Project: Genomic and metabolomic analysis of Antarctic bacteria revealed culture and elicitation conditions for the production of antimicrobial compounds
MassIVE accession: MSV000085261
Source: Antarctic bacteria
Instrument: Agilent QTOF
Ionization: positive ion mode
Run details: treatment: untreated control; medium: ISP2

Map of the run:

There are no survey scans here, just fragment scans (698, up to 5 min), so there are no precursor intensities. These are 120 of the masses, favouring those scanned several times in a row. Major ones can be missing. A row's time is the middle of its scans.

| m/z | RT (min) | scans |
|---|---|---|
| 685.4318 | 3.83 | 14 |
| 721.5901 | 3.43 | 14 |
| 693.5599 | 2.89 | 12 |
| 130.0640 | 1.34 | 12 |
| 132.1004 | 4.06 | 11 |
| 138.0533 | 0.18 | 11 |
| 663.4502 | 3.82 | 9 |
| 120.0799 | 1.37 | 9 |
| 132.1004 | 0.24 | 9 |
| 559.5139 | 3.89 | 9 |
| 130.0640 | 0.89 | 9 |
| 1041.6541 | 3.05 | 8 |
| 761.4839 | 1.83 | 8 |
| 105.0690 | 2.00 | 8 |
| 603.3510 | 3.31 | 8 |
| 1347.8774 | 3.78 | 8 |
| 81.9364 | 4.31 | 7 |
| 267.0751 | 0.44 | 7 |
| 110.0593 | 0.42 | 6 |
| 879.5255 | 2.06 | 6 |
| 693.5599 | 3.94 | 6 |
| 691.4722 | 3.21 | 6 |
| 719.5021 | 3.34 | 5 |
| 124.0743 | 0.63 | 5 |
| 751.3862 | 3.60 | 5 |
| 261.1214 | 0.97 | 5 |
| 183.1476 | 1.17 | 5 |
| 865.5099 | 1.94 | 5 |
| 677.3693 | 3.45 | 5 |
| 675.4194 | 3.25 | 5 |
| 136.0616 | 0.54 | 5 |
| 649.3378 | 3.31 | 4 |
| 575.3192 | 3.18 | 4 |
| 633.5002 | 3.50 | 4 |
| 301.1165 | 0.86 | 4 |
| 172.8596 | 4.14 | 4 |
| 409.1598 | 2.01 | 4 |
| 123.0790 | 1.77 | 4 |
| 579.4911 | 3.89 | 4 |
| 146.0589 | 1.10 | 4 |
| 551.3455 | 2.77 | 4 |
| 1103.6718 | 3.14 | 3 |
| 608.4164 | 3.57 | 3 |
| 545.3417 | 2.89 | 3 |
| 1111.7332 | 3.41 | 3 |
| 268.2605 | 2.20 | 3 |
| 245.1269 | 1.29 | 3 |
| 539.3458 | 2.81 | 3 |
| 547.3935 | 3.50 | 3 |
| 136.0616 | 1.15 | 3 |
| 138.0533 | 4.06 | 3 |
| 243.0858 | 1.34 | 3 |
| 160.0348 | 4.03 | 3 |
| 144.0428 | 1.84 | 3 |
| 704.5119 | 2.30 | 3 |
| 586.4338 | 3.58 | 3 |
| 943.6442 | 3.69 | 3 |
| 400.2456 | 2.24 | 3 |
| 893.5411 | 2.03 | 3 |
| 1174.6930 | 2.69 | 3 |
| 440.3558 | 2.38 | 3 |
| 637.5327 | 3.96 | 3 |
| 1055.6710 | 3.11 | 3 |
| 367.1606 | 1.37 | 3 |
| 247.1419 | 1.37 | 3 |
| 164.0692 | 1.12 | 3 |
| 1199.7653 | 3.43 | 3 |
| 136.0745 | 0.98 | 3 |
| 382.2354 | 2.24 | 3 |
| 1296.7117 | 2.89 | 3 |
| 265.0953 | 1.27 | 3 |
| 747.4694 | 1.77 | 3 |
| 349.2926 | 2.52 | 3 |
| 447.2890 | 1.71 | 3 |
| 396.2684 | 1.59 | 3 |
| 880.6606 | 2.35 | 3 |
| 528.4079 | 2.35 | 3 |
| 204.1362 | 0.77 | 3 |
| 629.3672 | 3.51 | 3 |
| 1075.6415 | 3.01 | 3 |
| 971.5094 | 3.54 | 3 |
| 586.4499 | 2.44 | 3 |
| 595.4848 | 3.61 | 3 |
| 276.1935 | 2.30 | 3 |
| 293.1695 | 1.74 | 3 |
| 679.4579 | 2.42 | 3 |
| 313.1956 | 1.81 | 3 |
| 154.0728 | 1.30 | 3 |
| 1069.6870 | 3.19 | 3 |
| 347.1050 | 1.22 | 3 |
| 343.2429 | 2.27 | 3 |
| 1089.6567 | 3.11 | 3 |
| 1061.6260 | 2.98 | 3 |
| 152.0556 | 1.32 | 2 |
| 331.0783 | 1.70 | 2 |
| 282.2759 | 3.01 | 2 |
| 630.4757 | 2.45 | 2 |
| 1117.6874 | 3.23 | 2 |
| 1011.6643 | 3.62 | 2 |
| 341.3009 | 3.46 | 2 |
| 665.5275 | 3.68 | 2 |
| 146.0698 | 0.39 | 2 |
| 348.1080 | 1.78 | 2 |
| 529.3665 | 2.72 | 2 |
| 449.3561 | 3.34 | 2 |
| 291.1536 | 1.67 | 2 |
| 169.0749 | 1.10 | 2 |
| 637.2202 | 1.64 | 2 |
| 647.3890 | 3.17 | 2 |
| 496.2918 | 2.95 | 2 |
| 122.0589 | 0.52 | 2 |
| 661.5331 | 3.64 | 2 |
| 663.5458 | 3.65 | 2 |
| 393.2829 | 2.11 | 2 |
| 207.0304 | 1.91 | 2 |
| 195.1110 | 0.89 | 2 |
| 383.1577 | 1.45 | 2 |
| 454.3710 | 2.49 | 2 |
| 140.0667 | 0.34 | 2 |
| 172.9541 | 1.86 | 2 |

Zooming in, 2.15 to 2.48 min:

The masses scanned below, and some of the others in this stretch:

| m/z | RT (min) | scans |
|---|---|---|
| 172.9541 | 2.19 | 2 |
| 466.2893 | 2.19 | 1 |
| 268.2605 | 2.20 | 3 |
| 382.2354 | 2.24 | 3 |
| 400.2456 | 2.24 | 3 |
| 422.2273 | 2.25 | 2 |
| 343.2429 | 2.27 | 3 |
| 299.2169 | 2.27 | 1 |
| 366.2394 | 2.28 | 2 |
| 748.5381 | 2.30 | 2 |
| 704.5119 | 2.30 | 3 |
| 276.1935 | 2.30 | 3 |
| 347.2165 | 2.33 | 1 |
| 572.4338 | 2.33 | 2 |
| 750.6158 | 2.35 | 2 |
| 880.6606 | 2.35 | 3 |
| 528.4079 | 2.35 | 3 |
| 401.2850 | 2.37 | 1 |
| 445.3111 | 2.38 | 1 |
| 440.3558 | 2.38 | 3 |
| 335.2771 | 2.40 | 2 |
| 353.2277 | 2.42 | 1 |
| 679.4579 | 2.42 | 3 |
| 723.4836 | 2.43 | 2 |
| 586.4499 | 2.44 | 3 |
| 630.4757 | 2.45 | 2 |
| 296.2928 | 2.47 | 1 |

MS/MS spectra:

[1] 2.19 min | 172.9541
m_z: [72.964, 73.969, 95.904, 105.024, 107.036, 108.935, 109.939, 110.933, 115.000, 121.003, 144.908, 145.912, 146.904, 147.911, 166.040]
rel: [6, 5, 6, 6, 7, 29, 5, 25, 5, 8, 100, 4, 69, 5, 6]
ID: Likely inorganic or metal-containing ion. (p = 0.80)

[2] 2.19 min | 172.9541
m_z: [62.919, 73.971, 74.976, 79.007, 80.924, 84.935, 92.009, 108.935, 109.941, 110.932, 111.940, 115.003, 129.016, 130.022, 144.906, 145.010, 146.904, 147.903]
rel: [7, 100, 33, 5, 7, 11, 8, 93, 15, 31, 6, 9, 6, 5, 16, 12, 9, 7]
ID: Likely inorganic or metal-containing ion. (p = 0.80)

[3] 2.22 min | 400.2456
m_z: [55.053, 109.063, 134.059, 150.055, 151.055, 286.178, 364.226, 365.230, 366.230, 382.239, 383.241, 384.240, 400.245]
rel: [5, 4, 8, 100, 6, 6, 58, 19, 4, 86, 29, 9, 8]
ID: Precursor loses 2 H2O to 364.226. Ion C24H34NO4+, likely [M+H]+ of C24H33NO4; structure open. (p = 0.85).
Ranked candidates for C24H33NO4 [M+H]+:
CC(=CCCC(C)=CCc1cc(C(=O)O)ccc1N)CCC=C(C)CCC(=O)O (in silico) (0.17)
something else (0.83)

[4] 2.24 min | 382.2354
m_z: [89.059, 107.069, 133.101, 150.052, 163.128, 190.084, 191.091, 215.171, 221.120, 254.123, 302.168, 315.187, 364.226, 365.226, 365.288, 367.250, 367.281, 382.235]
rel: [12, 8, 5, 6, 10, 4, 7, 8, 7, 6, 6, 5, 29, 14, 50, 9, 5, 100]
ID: Precursor loses H2O to 364.226. Best ion formula, uncertain: C24H32NO3+. This scan alone may not settle the call.

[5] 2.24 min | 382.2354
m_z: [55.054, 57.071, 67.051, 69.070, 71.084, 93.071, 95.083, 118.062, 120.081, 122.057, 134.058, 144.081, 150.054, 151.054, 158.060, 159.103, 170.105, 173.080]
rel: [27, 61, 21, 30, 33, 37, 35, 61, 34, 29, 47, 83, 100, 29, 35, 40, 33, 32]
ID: The ion is C24H32NO3+. This scan alone may not settle the call. (p = 0.95)

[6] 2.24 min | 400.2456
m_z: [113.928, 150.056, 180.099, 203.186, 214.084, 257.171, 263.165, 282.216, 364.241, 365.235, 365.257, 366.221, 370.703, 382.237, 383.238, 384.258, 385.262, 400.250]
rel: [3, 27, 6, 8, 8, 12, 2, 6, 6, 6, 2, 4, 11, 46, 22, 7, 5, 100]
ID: Precursor loses H2O to 382.237. Ion C24H34NO4+, likely [M+H]+ of C24H33NO4; structure open. This scan alone may not settle the call. (p = 0.82).
Ranked candidates for C24H33NO4 [M+H]+:
CC(=CCCC(C)=CCc1cc(C(=O)O)ccc1N)CCC=C(C)CCC(=O)O (in silico) (0.15)
something else (0.85)

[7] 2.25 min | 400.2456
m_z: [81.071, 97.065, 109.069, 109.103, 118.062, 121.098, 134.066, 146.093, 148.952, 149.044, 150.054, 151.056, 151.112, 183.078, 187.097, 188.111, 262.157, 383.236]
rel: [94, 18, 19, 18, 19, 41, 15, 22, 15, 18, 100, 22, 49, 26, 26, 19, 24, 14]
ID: Ion C24H34NO4+, likely [M+H]+ of C24H33NO4; structure open. This scan alone may not settle the call. (p = 0.82).
Ranked candidates for C24H33NO4 [M+H]+:
CC(=CCCC(C)=CCc1cc(C(=O)O)ccc1N)CCC=C(C)CCC(=O)O (in silico) (0.15)
something else (0.85)

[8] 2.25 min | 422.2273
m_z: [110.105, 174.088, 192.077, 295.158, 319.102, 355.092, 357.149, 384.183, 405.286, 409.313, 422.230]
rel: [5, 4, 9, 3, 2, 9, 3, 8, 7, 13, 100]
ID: Comes out with scan 3, and the two masses fit one molecule, C24H33NO4, as [M+H]+ there and [M+Na]+ here. The ion is then C24H33NNaO4+.

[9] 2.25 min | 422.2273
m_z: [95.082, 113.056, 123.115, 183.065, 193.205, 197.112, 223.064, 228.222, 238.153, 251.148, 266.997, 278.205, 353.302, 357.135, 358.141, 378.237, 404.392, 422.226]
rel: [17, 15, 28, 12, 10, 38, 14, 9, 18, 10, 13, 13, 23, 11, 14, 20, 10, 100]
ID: Appears at about the same time as scan 3, and the two masses fit one molecule, C24H33NO4, as [M+H]+ there and [M+Na]+ here. So this ion is probably C24H33NNaO4+.

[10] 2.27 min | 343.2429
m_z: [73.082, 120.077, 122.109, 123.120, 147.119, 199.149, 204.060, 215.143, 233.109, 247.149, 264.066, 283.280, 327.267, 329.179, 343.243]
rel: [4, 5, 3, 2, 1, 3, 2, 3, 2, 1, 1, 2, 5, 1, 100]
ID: Best ion formula, uncertain: C17H36NaO5+. This ion alone may not settle the call.

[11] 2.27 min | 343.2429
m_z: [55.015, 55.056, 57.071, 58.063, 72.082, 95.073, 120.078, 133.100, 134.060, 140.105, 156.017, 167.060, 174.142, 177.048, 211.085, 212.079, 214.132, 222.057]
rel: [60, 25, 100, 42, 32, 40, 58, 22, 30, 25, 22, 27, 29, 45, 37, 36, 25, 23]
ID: The ion is C17H36NaO5+. This ion alone may not settle the call. Much of the strong signal is not assigned to this ion.

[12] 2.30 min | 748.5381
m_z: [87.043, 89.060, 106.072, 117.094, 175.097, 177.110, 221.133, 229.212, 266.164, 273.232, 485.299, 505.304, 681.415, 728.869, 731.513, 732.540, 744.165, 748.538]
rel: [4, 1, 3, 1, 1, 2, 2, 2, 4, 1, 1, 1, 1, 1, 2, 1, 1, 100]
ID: Precursor loses NH3 to 731.513. Best ion formula, uncertain: C36H78NO14+. This scan alone may not settle the call. (p = 0.73).
Ranked candidates for C36H74O14 [M+NH4]+:
CCCCCCCCCCOCCOCCOCCOCCOCCOCCOCCOCCOCCOCCOCCOCCOCCO (0.13)
something else (0.87)

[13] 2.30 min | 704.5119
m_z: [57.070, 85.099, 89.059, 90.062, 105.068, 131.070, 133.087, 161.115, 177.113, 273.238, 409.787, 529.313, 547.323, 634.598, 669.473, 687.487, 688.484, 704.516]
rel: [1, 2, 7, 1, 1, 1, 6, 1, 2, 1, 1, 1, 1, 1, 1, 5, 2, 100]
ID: Precursor loses NH3 to 687.487, H2O + NH3 to 669.473. Best ion formula, uncertain: C34H74NO13+. (p = 0.83)

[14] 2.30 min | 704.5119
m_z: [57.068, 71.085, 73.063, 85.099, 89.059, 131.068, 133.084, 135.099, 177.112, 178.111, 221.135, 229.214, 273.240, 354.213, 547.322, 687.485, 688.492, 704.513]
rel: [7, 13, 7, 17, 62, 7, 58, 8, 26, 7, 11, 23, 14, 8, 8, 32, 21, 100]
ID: Precursor loses NH3 to 687.485. Ion C34H74NO13+, likely [M+NH4]+ of C34H70O13; structure open. (p = 0.81).
Ranked candidates for C34H70O13 [M+NH4]+:
CCCCCCCCCCOCCOCCOCCOCCOCCOCCOCCOCCOCCOCCOCCOCCO (0.49)
something else (0.51)

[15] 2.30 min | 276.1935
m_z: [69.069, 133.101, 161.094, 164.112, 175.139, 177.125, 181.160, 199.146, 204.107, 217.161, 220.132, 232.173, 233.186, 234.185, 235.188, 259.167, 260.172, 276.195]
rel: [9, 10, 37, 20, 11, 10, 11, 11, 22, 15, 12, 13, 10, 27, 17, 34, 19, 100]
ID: Precursor loses NH3 to 259.167, HNCO to 233.186, C4H8 to 220.132. Best ion formula, uncertain: C17H26NO2+. This scan alone may not settle the call.

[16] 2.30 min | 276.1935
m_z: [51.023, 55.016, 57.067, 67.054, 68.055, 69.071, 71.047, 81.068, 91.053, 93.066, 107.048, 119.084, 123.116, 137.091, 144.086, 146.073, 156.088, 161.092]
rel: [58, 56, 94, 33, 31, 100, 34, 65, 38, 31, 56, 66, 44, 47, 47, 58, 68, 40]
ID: Best ion formula, uncertain: C17H26NO2+. Much of the strong signal is not assigned to this ion.

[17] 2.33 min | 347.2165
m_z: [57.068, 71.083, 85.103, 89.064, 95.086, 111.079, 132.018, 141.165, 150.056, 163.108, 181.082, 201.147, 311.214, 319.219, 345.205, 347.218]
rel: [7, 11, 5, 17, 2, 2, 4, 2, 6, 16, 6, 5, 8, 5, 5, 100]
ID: Low-mass fragments fit 141.165 C10H21+, 95.086 C7H11+, 57.068 C4H9+. Formula: undetermined. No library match.

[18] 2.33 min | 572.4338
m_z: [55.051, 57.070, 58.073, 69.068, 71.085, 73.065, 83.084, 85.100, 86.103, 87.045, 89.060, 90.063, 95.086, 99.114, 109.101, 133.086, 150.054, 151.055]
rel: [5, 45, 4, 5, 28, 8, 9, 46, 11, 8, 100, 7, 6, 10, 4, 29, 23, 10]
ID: The ion is C28H62NO10+. (p = 1.00) Likely class: Organooxygen compounds.

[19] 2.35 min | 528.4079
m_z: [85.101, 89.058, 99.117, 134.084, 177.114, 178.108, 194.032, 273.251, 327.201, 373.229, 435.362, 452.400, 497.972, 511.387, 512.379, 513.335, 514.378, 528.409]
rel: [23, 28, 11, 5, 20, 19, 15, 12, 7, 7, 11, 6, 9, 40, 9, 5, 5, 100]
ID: Best ion formula, uncertain: C26H58NO9+. (p = 0.58)

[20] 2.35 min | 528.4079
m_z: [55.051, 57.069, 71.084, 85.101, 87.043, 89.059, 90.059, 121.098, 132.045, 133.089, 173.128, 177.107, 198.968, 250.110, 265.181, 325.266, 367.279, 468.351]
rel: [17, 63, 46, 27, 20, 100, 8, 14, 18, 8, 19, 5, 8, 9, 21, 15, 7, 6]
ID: Tentatively CCCCCCCCCCOCCOCCOCCOCCOCCOCCOCCOCCO or a related isomer (C26H54O9, [M+NH4]+). (p = 0.66)

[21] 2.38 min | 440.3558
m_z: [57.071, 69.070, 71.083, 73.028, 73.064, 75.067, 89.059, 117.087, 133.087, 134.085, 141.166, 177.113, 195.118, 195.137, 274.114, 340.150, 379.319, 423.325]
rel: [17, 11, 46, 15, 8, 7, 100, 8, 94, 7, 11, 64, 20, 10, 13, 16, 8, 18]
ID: The ion is C22H50NO7+. (p = 1.00)

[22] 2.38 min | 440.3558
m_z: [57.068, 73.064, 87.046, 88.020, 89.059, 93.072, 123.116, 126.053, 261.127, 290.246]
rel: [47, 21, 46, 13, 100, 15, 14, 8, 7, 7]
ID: Ion C22H50NO7+, likely [M+NH4]+ of C22H46O7; structure open. (p = 0.90). Likely class: Organooxygen compounds. This scan alone may not settle the call.
Ranked candidates for C22H46O7 [M+NH4]+:
CCCCCCCCCCOCCOCCOCCOCCOCCOCCO (0.47)
CC(C)CCCCCCCOCCOCCOCCOCCOCCOCCO (0.04)
something else (0.49)

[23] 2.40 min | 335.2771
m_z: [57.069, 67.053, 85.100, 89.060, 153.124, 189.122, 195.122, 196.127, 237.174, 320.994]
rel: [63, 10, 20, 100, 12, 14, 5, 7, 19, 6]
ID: Ion C18H39O5+, likely [M+H]+ of C18H38O5; structure open. (p = 0.85).
Ranked candidates for C18H38O5 [M+H]+:
2-[2-[2-(2-decoxyethoxy)ethoxy]ethoxy]ethanol, CCCCCCCCCCOCCOCCOCCOCCO (0.46)
2-[2-(2-dodecylperoxyethoxy)ethoxy]ethanol, CCCCCCCCCCCCOOCCOCCOCCO (0.04)
CC(C)(C)CCOCCOCCOCCOCCOC(C)(C)C (0.04)
something else (0.46)

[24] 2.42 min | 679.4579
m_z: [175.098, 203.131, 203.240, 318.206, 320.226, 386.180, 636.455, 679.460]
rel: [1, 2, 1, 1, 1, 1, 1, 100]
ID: Best ion formula, uncertain: C33H68NaO12+. This ion alone may not settle the call.

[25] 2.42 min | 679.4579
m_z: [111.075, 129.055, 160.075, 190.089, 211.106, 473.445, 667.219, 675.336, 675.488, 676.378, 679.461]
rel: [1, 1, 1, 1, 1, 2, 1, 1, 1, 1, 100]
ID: The ion is C33H68NaO12+. This ion alone may not settle the call.

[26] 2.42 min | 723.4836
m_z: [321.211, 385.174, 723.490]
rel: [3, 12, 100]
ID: Best ion formula, uncertain: C35H72NaO13+. This ion alone may not settle the call.

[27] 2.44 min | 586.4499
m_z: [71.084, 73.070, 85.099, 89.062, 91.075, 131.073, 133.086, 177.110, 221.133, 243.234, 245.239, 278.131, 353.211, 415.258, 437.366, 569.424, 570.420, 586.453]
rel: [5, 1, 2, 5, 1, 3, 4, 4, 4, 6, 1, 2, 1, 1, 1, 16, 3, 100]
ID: Precursor loses NH3 to 569.424. Tentatively CCCCCCCCCCCOCCOCCOCCOCCOCCOCCOCCOCCOCCO or a related isomer (C29H60O10, [M+NH4]+). (p = 0.66)

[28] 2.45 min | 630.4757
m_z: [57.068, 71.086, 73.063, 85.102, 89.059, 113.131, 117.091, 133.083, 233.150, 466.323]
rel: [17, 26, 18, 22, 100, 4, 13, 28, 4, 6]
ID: Tentatively CCCCCCCCCCCOCCOCCOCCOCCOCCOCCOCCOCCOCCOCCO or a related isomer (C31H64O11, [M+NH4]+). (p = 0.59)

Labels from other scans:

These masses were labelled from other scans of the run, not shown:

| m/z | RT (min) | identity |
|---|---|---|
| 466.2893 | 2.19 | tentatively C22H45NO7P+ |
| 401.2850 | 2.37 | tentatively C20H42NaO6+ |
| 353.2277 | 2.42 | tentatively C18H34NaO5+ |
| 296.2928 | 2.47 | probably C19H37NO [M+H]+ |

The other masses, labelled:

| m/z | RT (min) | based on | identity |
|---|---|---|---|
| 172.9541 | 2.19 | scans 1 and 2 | probably an inorganic or metal-containing ion |
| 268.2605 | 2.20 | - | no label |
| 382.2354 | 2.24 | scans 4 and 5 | tentatively C24H32NO3+ |
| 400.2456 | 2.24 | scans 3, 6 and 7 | probably C24H33NO4 [M+H]+ |
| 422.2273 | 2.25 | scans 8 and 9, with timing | probably [M+Na]+ of the molecule that gives 400.2456 (C24H33NO4) |
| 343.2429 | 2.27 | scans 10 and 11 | tentatively C17H36NaO5+ |
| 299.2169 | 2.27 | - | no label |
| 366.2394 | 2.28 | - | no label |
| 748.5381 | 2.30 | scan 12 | tentatively C36H78NO14+ |
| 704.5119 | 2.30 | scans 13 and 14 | probably C34H70O13 [M+NH4]+ |
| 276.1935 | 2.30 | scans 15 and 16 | tentatively C17H26NO2+ |
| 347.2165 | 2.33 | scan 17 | no label |
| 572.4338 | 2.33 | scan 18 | C28H62NO10+ |
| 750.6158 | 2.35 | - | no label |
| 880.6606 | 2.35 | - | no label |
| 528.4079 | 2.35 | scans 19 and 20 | tentatively CCCCCCCCCCOCCOCCOCCOCCOCCOCCOCCOCCO or an isomer, C26H54O9 [M+NH4]+, usually a lab contaminant |
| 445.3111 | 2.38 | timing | probably [M+Na]+ of the molecule that gives 440.3558 (C22H46O7) |
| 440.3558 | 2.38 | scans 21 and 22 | probably C22H46O7 [M+NH4]+ |
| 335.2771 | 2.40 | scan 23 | probably C18H38O5 [M+H]+ |
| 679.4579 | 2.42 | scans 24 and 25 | tentatively C33H68NaO12+ |
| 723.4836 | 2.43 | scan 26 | tentatively C35H72NaO13+ |
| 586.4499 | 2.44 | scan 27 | tentatively CCCCCCCCCCCOCCOCCOCCOCCOCCOCCOCCOCCOCCO or an isomer, C29H60O10 [M+NH4]+, usually a lab contaminant |
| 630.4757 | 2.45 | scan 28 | tentatively CCCCCCCCCCCOCCOCCOCCOCCOCCOCCOCCOCCOCCOCCO or an isomer, C31H64O11 [M+NH4]+, usually a lab contaminant |

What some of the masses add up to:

- At 2.24 min, 2 masses probably come from one molecule, C24H33NO4: 400.2456 [M+H]+ and 422.2273 [M+Na]+.
- At 2.38 min, 2 masses probably come from one molecule, C22H46O7: 440.3558 [M+NH4]+ and 445.3111 [M+Na]+.